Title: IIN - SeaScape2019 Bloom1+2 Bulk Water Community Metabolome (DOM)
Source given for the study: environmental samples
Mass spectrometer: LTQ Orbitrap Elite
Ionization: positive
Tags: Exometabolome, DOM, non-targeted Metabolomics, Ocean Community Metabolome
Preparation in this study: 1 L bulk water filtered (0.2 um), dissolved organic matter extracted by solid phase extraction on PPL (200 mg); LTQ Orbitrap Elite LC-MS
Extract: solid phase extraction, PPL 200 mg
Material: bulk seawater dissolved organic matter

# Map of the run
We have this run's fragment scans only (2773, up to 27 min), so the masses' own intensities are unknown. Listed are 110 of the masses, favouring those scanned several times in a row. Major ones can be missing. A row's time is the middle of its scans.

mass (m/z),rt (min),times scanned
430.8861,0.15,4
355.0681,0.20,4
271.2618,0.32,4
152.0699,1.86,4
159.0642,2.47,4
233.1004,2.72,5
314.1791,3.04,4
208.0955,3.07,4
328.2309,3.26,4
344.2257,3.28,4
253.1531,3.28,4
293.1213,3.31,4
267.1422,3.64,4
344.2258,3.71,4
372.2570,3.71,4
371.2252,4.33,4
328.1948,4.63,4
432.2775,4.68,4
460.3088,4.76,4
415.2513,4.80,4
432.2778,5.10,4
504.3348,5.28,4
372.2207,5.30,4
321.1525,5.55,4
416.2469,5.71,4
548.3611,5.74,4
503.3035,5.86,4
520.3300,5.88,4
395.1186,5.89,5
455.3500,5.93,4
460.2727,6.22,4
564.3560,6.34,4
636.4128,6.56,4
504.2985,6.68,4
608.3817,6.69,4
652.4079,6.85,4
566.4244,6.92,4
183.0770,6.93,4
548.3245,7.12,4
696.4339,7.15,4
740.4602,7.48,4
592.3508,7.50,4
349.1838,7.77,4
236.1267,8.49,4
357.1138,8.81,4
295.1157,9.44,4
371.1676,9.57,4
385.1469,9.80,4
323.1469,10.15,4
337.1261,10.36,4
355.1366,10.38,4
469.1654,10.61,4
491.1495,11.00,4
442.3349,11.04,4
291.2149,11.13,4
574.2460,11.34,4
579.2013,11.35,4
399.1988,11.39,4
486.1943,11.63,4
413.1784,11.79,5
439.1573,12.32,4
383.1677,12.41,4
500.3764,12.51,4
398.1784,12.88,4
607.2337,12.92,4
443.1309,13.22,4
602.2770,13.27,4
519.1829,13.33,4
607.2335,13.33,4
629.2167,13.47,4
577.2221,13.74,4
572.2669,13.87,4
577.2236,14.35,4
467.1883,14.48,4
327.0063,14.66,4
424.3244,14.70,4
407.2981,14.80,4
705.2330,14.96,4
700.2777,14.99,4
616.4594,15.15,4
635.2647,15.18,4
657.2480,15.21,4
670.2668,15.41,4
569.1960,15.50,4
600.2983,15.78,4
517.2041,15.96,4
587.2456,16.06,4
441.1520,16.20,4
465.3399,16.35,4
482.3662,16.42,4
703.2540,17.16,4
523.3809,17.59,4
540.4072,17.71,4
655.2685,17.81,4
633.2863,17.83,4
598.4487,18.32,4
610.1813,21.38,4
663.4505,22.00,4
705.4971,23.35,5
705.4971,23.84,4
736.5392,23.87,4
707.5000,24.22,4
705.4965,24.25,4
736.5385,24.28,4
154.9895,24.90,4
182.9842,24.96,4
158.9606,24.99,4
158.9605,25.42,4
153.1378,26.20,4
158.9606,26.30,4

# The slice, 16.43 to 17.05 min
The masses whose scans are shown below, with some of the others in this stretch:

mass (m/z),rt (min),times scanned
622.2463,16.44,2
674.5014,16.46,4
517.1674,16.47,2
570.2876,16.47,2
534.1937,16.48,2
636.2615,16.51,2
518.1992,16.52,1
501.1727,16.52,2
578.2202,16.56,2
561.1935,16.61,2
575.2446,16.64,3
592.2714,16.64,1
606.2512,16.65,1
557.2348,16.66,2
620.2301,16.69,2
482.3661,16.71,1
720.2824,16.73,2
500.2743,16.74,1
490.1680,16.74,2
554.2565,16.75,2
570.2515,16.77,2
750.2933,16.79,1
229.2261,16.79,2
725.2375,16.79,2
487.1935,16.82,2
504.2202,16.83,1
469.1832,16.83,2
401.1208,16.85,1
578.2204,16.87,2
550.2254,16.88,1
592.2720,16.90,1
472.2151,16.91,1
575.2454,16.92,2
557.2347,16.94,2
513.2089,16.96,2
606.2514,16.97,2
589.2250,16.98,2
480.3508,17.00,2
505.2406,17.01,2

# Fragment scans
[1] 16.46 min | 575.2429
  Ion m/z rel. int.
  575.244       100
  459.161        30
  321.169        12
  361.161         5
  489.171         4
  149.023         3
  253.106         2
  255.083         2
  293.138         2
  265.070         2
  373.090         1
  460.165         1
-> Ion C28H40NaO11+, likely [M+Na]+ of C28H40O11; structure open.
Peak assignments: 149.023 C8H5O3+; 253.106 C13H17O5+; 255.083 C10H16NaO6+; 265.070 C13H13O6+; 293.138 C16H21O5+; 321.169 C18H25O5+; 361.161 C18H26NaO6+; 459.161 C22H28NaO9+ loss of C6H12O2; 489.171 C23H30NaO10+ loss of C5H10O; 575.244 precursor

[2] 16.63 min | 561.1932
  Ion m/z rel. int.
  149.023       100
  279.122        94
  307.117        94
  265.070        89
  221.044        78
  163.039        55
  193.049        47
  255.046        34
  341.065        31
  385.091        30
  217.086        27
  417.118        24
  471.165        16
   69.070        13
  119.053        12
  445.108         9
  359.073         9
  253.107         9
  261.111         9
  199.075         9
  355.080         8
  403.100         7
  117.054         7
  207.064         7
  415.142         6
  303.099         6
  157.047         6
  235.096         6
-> Ion C28H33O12+, likely [M+H]+ of C28H32O12; structure open. Class: Carboxylic acids and derivatives.
Peak assignments: 69.070 C5H9+; 117.054 C5H9O3+; 149.023 C8H5O3+; 163.039 C9H7O3+; 193.049 C10H9O4+; 199.075 C13H11O2+; 207.064 C11H11O4+; 217.086 C13H13O3+; 221.044 C11H9O5+; 235.096 C13H15O4+; 253.107 C13H17O5+; 261.111 C15H17O4+; 265.070 C13H13O6+; 279.122 C15H19O5+; 307.117 C16H19O6+; 341.065 C18H13O7+; 355.080 C19H15O7+; 385.091 C20H17O8+ loss of C8H16O4; 403.100 C20H19O9+ loss of C8H14O3

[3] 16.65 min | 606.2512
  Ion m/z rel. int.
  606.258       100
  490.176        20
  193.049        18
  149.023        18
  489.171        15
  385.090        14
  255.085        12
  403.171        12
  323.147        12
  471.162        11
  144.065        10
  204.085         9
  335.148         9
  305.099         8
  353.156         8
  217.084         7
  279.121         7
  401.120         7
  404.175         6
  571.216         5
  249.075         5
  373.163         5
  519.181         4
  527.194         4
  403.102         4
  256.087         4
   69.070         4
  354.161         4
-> Losses from the precursor: H2O + NH3 to 571.216. Fragments with one fitting formula: 144.065 C6H10NO3+, 69.070 C5H9+. No confident formula. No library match.

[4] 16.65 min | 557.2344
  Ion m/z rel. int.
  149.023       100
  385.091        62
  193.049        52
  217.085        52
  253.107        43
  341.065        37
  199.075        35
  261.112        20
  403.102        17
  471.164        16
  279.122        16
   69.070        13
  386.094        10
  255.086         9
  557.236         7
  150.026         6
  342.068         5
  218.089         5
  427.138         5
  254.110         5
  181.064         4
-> Best ion formula, uncertain: C30H37O10+.
Peak assignments: 69.070 C5H9+; 149.023 C8H5O3+; 181.064 C13H9O+; 193.049 C10H9O4+; 199.075 C13H11O2+; 217.085 C13H13O3+; 253.107 C13H17O5+; 255.086 C12H15O6+; 261.112 C15H17O4+; 279.122 C15H19O5+; 341.065 C18H13O7+; 385.091 C20H17O8+ loss of C10H20O2; 403.102 C20H19O9+ loss of C10H18O; 427.138 C23H23O8+ loss of C7H14O2; 471.164 C25H27O9+ loss of C5H10O; 557.236 precursor

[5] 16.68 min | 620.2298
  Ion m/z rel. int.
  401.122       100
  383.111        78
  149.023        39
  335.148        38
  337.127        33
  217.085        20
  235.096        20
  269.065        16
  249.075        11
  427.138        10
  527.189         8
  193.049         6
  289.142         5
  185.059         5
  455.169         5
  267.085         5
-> Ion C30H38NO13+, likely [M+NH4]+ of C30H34O13; structure open.
Peak assignments: 149.023 C8H5O3+; 185.059 C12H9O2+; 193.049 C10H9O4+; 217.085 C13H13O3+; 235.096 C13H15O4+; 249.075 C13H13O5+; 267.085 C13H15O6+; 269.065 C12H13O7+; 289.142 C17H21O4+; 335.148 C18H23O6+; 337.127 C17H21O7+; 383.111 C21H19O7+; 401.122 C21H21O8+; 427.138 C23H23O8+ loss of C7H15NO5; 455.169 C25H27O8+ loss of C5H11NO5; 527.189 C28H31O10+ loss of C2H7NO3

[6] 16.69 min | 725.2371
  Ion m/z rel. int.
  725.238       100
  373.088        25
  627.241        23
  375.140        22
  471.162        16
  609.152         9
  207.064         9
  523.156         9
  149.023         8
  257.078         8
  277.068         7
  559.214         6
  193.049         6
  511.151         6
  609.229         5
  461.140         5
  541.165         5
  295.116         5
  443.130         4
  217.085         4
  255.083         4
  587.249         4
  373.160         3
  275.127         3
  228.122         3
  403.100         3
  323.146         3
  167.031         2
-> Ion C35H42NaO15+, likely [M+Na]+ of C35H42O15; structure open.
Peak assignments: 149.023 C8H5O3+; 167.031 C6H8NaO4+; 193.049 C10H9O4+; 207.064 C11H11O4+; 217.085 C13H13O3+; 255.083 C10H16NaO6+; 257.078 C13H14NaO4+; 275.127 C16H19O4+; 277.068 C12H14NaO6+; 295.116 C15H19O6+; 323.146 C15H24NaO6+; 373.088 C17H18NaO8+; 373.160 C19H26NaO6+; 375.140 C18H24NaO7+; 403.100 C20H19O9+; 443.130 C21H24NaO9+; 461.140 C21H26NaO10+; 471.162 C23H28NaO9+; 541.165 C26H30NaO11+ loss of C9H12O4; 587.249 C31H39O11+ loss of C4H3NaO4; 725.238 precursor

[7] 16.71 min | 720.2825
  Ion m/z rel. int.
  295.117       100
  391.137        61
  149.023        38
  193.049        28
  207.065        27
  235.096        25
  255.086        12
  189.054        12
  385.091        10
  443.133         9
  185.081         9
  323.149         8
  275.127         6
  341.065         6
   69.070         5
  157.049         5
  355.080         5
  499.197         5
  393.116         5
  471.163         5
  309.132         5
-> Comes out with scan 6, and the two masses fit one molecule, C35H42O15, as [M+Na]+ there and [M+NH4]+ here. So this ion is probably C35H46NO15+.
Peak assignments: 69.070 C5H9+; 149.023 C8H5O3+; 157.049 C7H9O4+; 185.081 C9H13O4+; 189.054 C11H9O3+; 193.049 C10H9O4+; 207.065 C11H11O4+; 235.096 C13H15O4+; 255.086 C12H15O6+; 275.127 C16H19O4+; 295.117 C15H19O6+; 309.132 C16H21O6+; 341.065 C18H13O7+; 355.080 C19H15O7+; 385.091 C20H17O8+; 391.137 C20H23O8+; 393.116 C19H21O9+; 443.133 C23H23O9+; 471.163 C25H27O9+

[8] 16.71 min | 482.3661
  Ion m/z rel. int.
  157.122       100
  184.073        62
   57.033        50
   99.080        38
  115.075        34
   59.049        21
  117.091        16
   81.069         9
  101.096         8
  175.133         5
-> Fragments with one fitting formula: 157.122 C9H17O2+, 117.091 C6H13O2+, 115.075 C6H11O2+, 101.096 C6H13O+, 99.080 C6H11O+, 81.069 C6H9+, 59.049 C3H7O+, 57.033 C3H5O+. No confident formula. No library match.

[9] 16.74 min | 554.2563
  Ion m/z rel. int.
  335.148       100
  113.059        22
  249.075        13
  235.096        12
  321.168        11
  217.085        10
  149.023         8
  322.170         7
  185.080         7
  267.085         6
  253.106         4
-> Ion C27H40NO11+, likely [M+NH4]+ of C27H36O11; structure open.
Peak assignments: 113.059 C6H9O2+; 149.023 C8H5O3+; 185.080 C9H13O4+; 217.085 C13H13O3+; 235.096 C13H15O4+; 249.075 C13H13O5+; 253.106 C13H17O5+; 267.085 C13H15O6+; 321.168 C18H25O5+; 335.148 C18H23O6+

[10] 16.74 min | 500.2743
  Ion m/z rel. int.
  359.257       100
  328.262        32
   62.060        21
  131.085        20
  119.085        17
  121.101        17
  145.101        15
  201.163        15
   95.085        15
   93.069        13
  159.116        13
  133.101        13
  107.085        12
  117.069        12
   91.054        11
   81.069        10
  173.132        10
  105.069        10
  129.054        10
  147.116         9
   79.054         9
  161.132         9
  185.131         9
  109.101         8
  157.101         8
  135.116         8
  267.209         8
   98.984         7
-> [M+H]+ of LPE 20:5, C25H42NO7P (rule-based lipid annotation). The chain is known only by its carbons and double bonds.
Peak assignments: 62.060 C2H8NO+; 79.054 C6H7+; 81.069 C6H9+; 91.054 C7H7+; 93.069 C7H9+; 95.085 C7H11+; 98.984 H4O4P+; 105.069 C8H9+; 107.085 C8H11+; 109.101 C8H13+; 117.069 C9H9+; 119.085 C9H11+; 121.101 C9H13+; 129.054 C6H9O3+; 131.085 C10H11+; 133.101 C10H13+; 135.116 C10H15+; 145.101 C11H13+; 147.116 C11H15+; 157.101 C12H13+; 159.116 C12H15+; 161.132 C12H17+; 173.132 C13H17+; 185.131 C14H17+; 201.163 C15H21+; 267.209 C20H27+; 328.262 C22H34NO+ loss of C3H9O6P; 359.257 C23H35O3+ loss of C2H8NO4P

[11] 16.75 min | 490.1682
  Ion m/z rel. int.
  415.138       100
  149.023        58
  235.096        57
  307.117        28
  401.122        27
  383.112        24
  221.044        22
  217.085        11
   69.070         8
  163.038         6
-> Best ion formula, uncertain: C24H28NO10+.
Candidates for C24H24O10 [M+NH4]+, with the chance of each: 10% O=C1OCCOCCOC(=O)c2ccc(cc2)C(=O)OCCOCCOC(=O)c2ccc1cc2; 90% not listed
Peak assignments: 69.070 C5H9+; 149.023 C8H5O3+; 163.038 C9H7O3+; 217.085 C13H13O3+; 221.044 C11H9O5+; 235.096 C13H15O4+; 307.117 C16H19O6+ loss of C8H9NO4; 383.112 C21H19O7+ loss of C3H9NO3; 401.122 C21H21O8+ loss of C3H7NO2; 415.138 C22H23O8+ loss of C2H5NO2

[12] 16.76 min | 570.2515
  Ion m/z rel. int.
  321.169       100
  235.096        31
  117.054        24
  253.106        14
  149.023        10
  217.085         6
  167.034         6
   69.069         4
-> Ion C27H40NO12+, likely [M+NH4]+ of C27H36O12; structure open.
Peak assignments: 69.069 C5H9+; 117.054 C5H9O3+; 149.023 C8H5O3+; 167.034 C8H7O4+; 217.085 C13H13O3+; 235.096 C13H15O4+; 253.106 C13H17O5+; 321.169 C18H25O5+

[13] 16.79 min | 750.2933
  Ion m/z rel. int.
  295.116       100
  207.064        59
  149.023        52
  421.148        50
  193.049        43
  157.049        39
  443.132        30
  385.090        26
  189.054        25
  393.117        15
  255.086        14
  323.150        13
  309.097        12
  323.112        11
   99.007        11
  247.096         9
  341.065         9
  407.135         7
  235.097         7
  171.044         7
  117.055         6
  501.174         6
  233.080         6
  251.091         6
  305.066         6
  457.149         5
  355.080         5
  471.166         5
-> Fragments with one fitting formula: 157.049 C7H9O4+, 117.055 C5H9O3+, 99.007 C4H3O3+. Tentative formulas, best first: C36H48NO16+, score 0.42. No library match.

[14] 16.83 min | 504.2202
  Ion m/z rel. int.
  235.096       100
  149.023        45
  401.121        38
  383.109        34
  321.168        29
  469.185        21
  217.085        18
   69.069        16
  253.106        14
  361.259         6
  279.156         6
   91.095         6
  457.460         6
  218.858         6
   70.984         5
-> Ion C26H34NO9+, likely [M+NH4]+ of C26H30O9; structure open.
Peak assignments: 69.069 C5H9+; 149.023 C8H5O3+; 217.085 C13H13O3+; 235.096 C13H15O4+; 253.106 C13H17O5+; 321.168 C18H25O5+ loss of C8H9NO4; 401.121 C21H21O8+ loss of C5H13NO; 469.185 C26H29O8+ loss of H2O + NH3

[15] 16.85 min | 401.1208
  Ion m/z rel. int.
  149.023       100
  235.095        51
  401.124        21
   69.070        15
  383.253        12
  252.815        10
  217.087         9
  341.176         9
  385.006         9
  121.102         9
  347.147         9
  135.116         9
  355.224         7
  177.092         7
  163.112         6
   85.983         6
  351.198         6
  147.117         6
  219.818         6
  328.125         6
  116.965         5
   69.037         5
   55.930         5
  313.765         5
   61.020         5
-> Best ion formula, uncertain: C21H21O8+. A better scan would help confirm this.
Peak assignments: 69.070 C5H9+; 121.102 C9H13+; 135.116 C10H15+; 147.117 C11H15+; 149.023 C8H5O3+; 163.112 C11H15O+; 235.095 C13H15O4+ loss of C8H6O4; 401.124 precursor

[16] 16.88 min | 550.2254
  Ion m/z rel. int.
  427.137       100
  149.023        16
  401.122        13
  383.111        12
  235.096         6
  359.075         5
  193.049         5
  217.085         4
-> Ion C27H36NO11+, likely [M+NH4]+ of C27H32O11; structure open. Much of the strong signal is not assigned to this ion.

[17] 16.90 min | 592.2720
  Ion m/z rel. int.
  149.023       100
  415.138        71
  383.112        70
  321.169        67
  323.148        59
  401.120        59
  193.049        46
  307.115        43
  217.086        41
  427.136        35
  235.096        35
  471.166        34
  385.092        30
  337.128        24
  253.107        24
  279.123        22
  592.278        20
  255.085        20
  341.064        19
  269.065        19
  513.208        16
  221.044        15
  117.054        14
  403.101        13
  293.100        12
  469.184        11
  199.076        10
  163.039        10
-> Ion C30H42NO11+, likely [M+NH4]+ of C30H38O11; structure open.
Peak assignments: 117.054 C5H9O3+; 149.023 C8H5O3+; 163.039 C9H7O3+; 193.049 C10H9O4+; 199.076 C13H11O2+; 217.086 C13H13O3+; 221.044 C11H9O5+; 235.096 C13H15O4+; 253.107 C13H17O5+; 255.085 C12H15O6+; 269.065 C12H13O7+; 279.123 C15H19O5+; 293.100 C15H17O6+; 321.169 C18H25O5+; 323.148 C17H23O6+; 403.101 C20H19O9+ loss of C10H23NO2; 415.138 C22H23O8+ loss of C8H19NO3; 592.278 precursor

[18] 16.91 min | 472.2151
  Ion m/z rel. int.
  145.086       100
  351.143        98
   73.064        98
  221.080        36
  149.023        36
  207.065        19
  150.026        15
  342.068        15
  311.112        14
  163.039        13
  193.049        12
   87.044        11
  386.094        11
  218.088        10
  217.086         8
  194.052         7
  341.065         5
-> Ion C22H34NO10+, likely [M+NH4]+ of C22H30O10; structure open.
Peak assignments: 73.064 C4H9O+; 87.044 C4H7O2+; 145.086 C7H13O3+; 149.023 C8H5O3+; 163.039 C9H7O3+; 193.049 C10H9O4+; 207.065 C11H11O4+; 217.086 C13H13O3+; 221.080 C12H13O4+; 311.112 C15H19O7+ loss of C7H15NO3; 351.143 C18H23O7+ loss of C4H11NO3

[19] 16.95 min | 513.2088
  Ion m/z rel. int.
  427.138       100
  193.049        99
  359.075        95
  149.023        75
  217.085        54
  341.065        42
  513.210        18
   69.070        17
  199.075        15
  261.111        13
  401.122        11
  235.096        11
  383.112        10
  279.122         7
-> Best ion formula, uncertain: C28H33O9+.
Peak assignments: 69.070 C5H9+; 149.023 C8H5O3+; 193.049 C10H9O4+; 199.075 C13H11O2+; 217.085 C13H13O3+; 235.096 C13H15O4+; 261.111 C15H17O4+; 279.122 C15H19O5+; 341.065 C18H13O7+ loss of C10H20O2; 359.075 C18H15O8+ loss of C10H18O; 383.112 C21H19O7+ loss of C7H14O2; 401.122 C21H21O8+ loss of C7H12O; 427.138 C23H23O8+ loss of C5H10O; 513.210 precursor

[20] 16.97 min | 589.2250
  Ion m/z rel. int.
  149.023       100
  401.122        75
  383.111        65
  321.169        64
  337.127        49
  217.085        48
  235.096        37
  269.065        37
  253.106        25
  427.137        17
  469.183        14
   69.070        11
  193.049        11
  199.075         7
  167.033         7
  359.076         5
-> Ion C30H37O12+, likely [M+H]+ of C30H36O12; structure open.
Peak assignments: 69.070 C5H9+; 149.023 C8H5O3+; 167.033 C8H7O4+; 193.049 C10H9O4+; 199.075 C13H11O2+; 217.085 C13H13O3+; 235.096 C13H15O4+; 253.106 C13H17O5+; 269.065 C12H13O7+; 321.169 C18H25O5+; 337.127 C17H21O7+; 359.076 C18H15O8+; 383.111 C21H19O7+; 401.122 C21H21O8+ loss of C9H16O4; 427.137 C23H23O8+ loss of C7H14O4; 469.183 C26H29O8+ loss of C4H8O4

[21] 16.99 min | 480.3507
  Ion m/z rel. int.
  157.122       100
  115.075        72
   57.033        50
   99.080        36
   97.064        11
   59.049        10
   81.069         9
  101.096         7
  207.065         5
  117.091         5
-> Ion C24H50NO8+, likely [M+NH4]+ of C24H46O8; structure open.
Peak assignments: 57.033 C3H5O+; 59.049 C3H7O+; 81.069 C6H9+; 97.064 C6H9O+; 99.080 C6H11O+; 101.096 C6H13O+; 115.075 C6H11O2+; 117.091 C6H13O2+; 157.122 C9H17O2+; 207.065 C11H11O4+

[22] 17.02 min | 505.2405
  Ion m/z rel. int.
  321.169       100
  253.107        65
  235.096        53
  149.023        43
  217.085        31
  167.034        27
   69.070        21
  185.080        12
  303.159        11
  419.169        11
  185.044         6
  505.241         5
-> Best ion formula, uncertain: C27H37O9+.
Peak assignments: 69.070 C5H9+; 149.023 C8H5O3+; 167.034 C8H7O4+; 185.044 C8H9O5+; 185.080 C9H13O4+; 217.085 C13H13O3+; 235.096 C13H15O4+; 253.107 C13H17O5+; 303.159 C18H23O4+; 321.169 C18H25O5+ loss of C9H12O4; 419.169 C22H27O8+ loss of C5H10O; 505.241 precursor

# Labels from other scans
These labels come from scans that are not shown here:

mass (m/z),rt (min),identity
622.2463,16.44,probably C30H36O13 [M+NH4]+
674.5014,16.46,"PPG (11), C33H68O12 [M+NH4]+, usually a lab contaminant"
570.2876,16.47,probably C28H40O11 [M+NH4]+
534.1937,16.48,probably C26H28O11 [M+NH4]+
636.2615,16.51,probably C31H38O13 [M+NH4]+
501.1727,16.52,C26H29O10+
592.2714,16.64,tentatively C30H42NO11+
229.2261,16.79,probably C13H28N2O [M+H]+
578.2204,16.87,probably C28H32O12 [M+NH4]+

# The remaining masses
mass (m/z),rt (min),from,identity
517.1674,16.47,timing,probably [M+H]+ of the molecule that gives 534.1937 (C26H28O11)
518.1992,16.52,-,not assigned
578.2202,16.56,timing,probably [M+NH4]+ of the molecule that gives 561.1935 (C28H32O12)
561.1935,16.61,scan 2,probably C28H32O12 [M+H]+
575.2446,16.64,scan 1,probably C28H40O11 [M+Na]+
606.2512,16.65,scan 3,not assigned
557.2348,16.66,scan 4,tentatively C30H37O10+
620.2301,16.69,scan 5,probably C30H34O13 [M+NH4]+
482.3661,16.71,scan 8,not assigned
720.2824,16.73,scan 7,probably C35H42O15 [M+NH4]+
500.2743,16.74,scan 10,"LPE 20:5, C25H42NO7P [M+H]+"
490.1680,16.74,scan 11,tentatively C24H28NO10+
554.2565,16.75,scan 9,probably C27H36O11 [M+NH4]+
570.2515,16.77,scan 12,probably C27H36O12 [M+NH4]+
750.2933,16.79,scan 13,not assigned
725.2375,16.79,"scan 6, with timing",probably [M+Na]+ of the molecule that gives 720.2824 (C35H42O15)
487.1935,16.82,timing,probably [M+H]+ of the molecule that gives 504.2202 (C26H30O9)
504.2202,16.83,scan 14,probably C26H30O9 [M+NH4]+
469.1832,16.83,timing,probably [M+H-H2O]+ of the molecule that gives 504.2202 (C26H30O9)
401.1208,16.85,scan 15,tentatively C21H21O8+
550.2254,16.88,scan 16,probably C27H32O11 [M+NH4]+ (the spectrum may be mixed)
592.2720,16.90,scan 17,probably C30H38O11 [M+NH4]+
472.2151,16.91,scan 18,probably C22H30O10 [M+NH4]+
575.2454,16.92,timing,probably [M+H]+ of the molecule that gives 592.2720 (C30H38O11)
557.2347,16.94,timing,probably [M+H-H2O]+ of the molecule that gives 592.2720 (C30H38O11)
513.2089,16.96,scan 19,tentatively C28H33O9+
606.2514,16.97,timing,probably [M+NH4]+ of the molecule that gives 589.2250 (C30H36O12)
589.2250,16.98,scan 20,probably C30H36O12 [M+H]+
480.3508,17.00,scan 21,probably C24H46O8 [M+NH4]+
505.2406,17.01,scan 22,tentatively C27H37O9+

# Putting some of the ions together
- At 16.48 min, 2 masses probably come from one molecule, C26H28O11: 534.1937 [M+NH4]+ and 517.1674 [M+H]+.
- At 16.61 min, 2 masses probably come from one molecule, C28H32O12: 561.1935 [M+H]+ and 578.2202 [M+NH4]+.
- At 16.73 min, 2 masses probably come from one molecule, C35H42O15: 720.2824 [M+NH4]+ and 725.2375 [M+Na]+.
- At 16.83 min, 3 masses probably come from one molecule, C26H30O9: 504.2202 [M+NH4]+, 487.1935 [M+H]+ and 469.1832 [M+H-H2O]+.
- At 16.90 min, 3 masses probably come from one molecule, C30H38O11: 592.2720 [M+NH4]+, 575.2454 [M+H]+ and 557.2347 [M+H-H2O]+.
- At 16.98 min, 2 masses probably come from one molecule, C30H36O12: 589.2250 [M+H]+ and 606.2514 [M+NH4]+.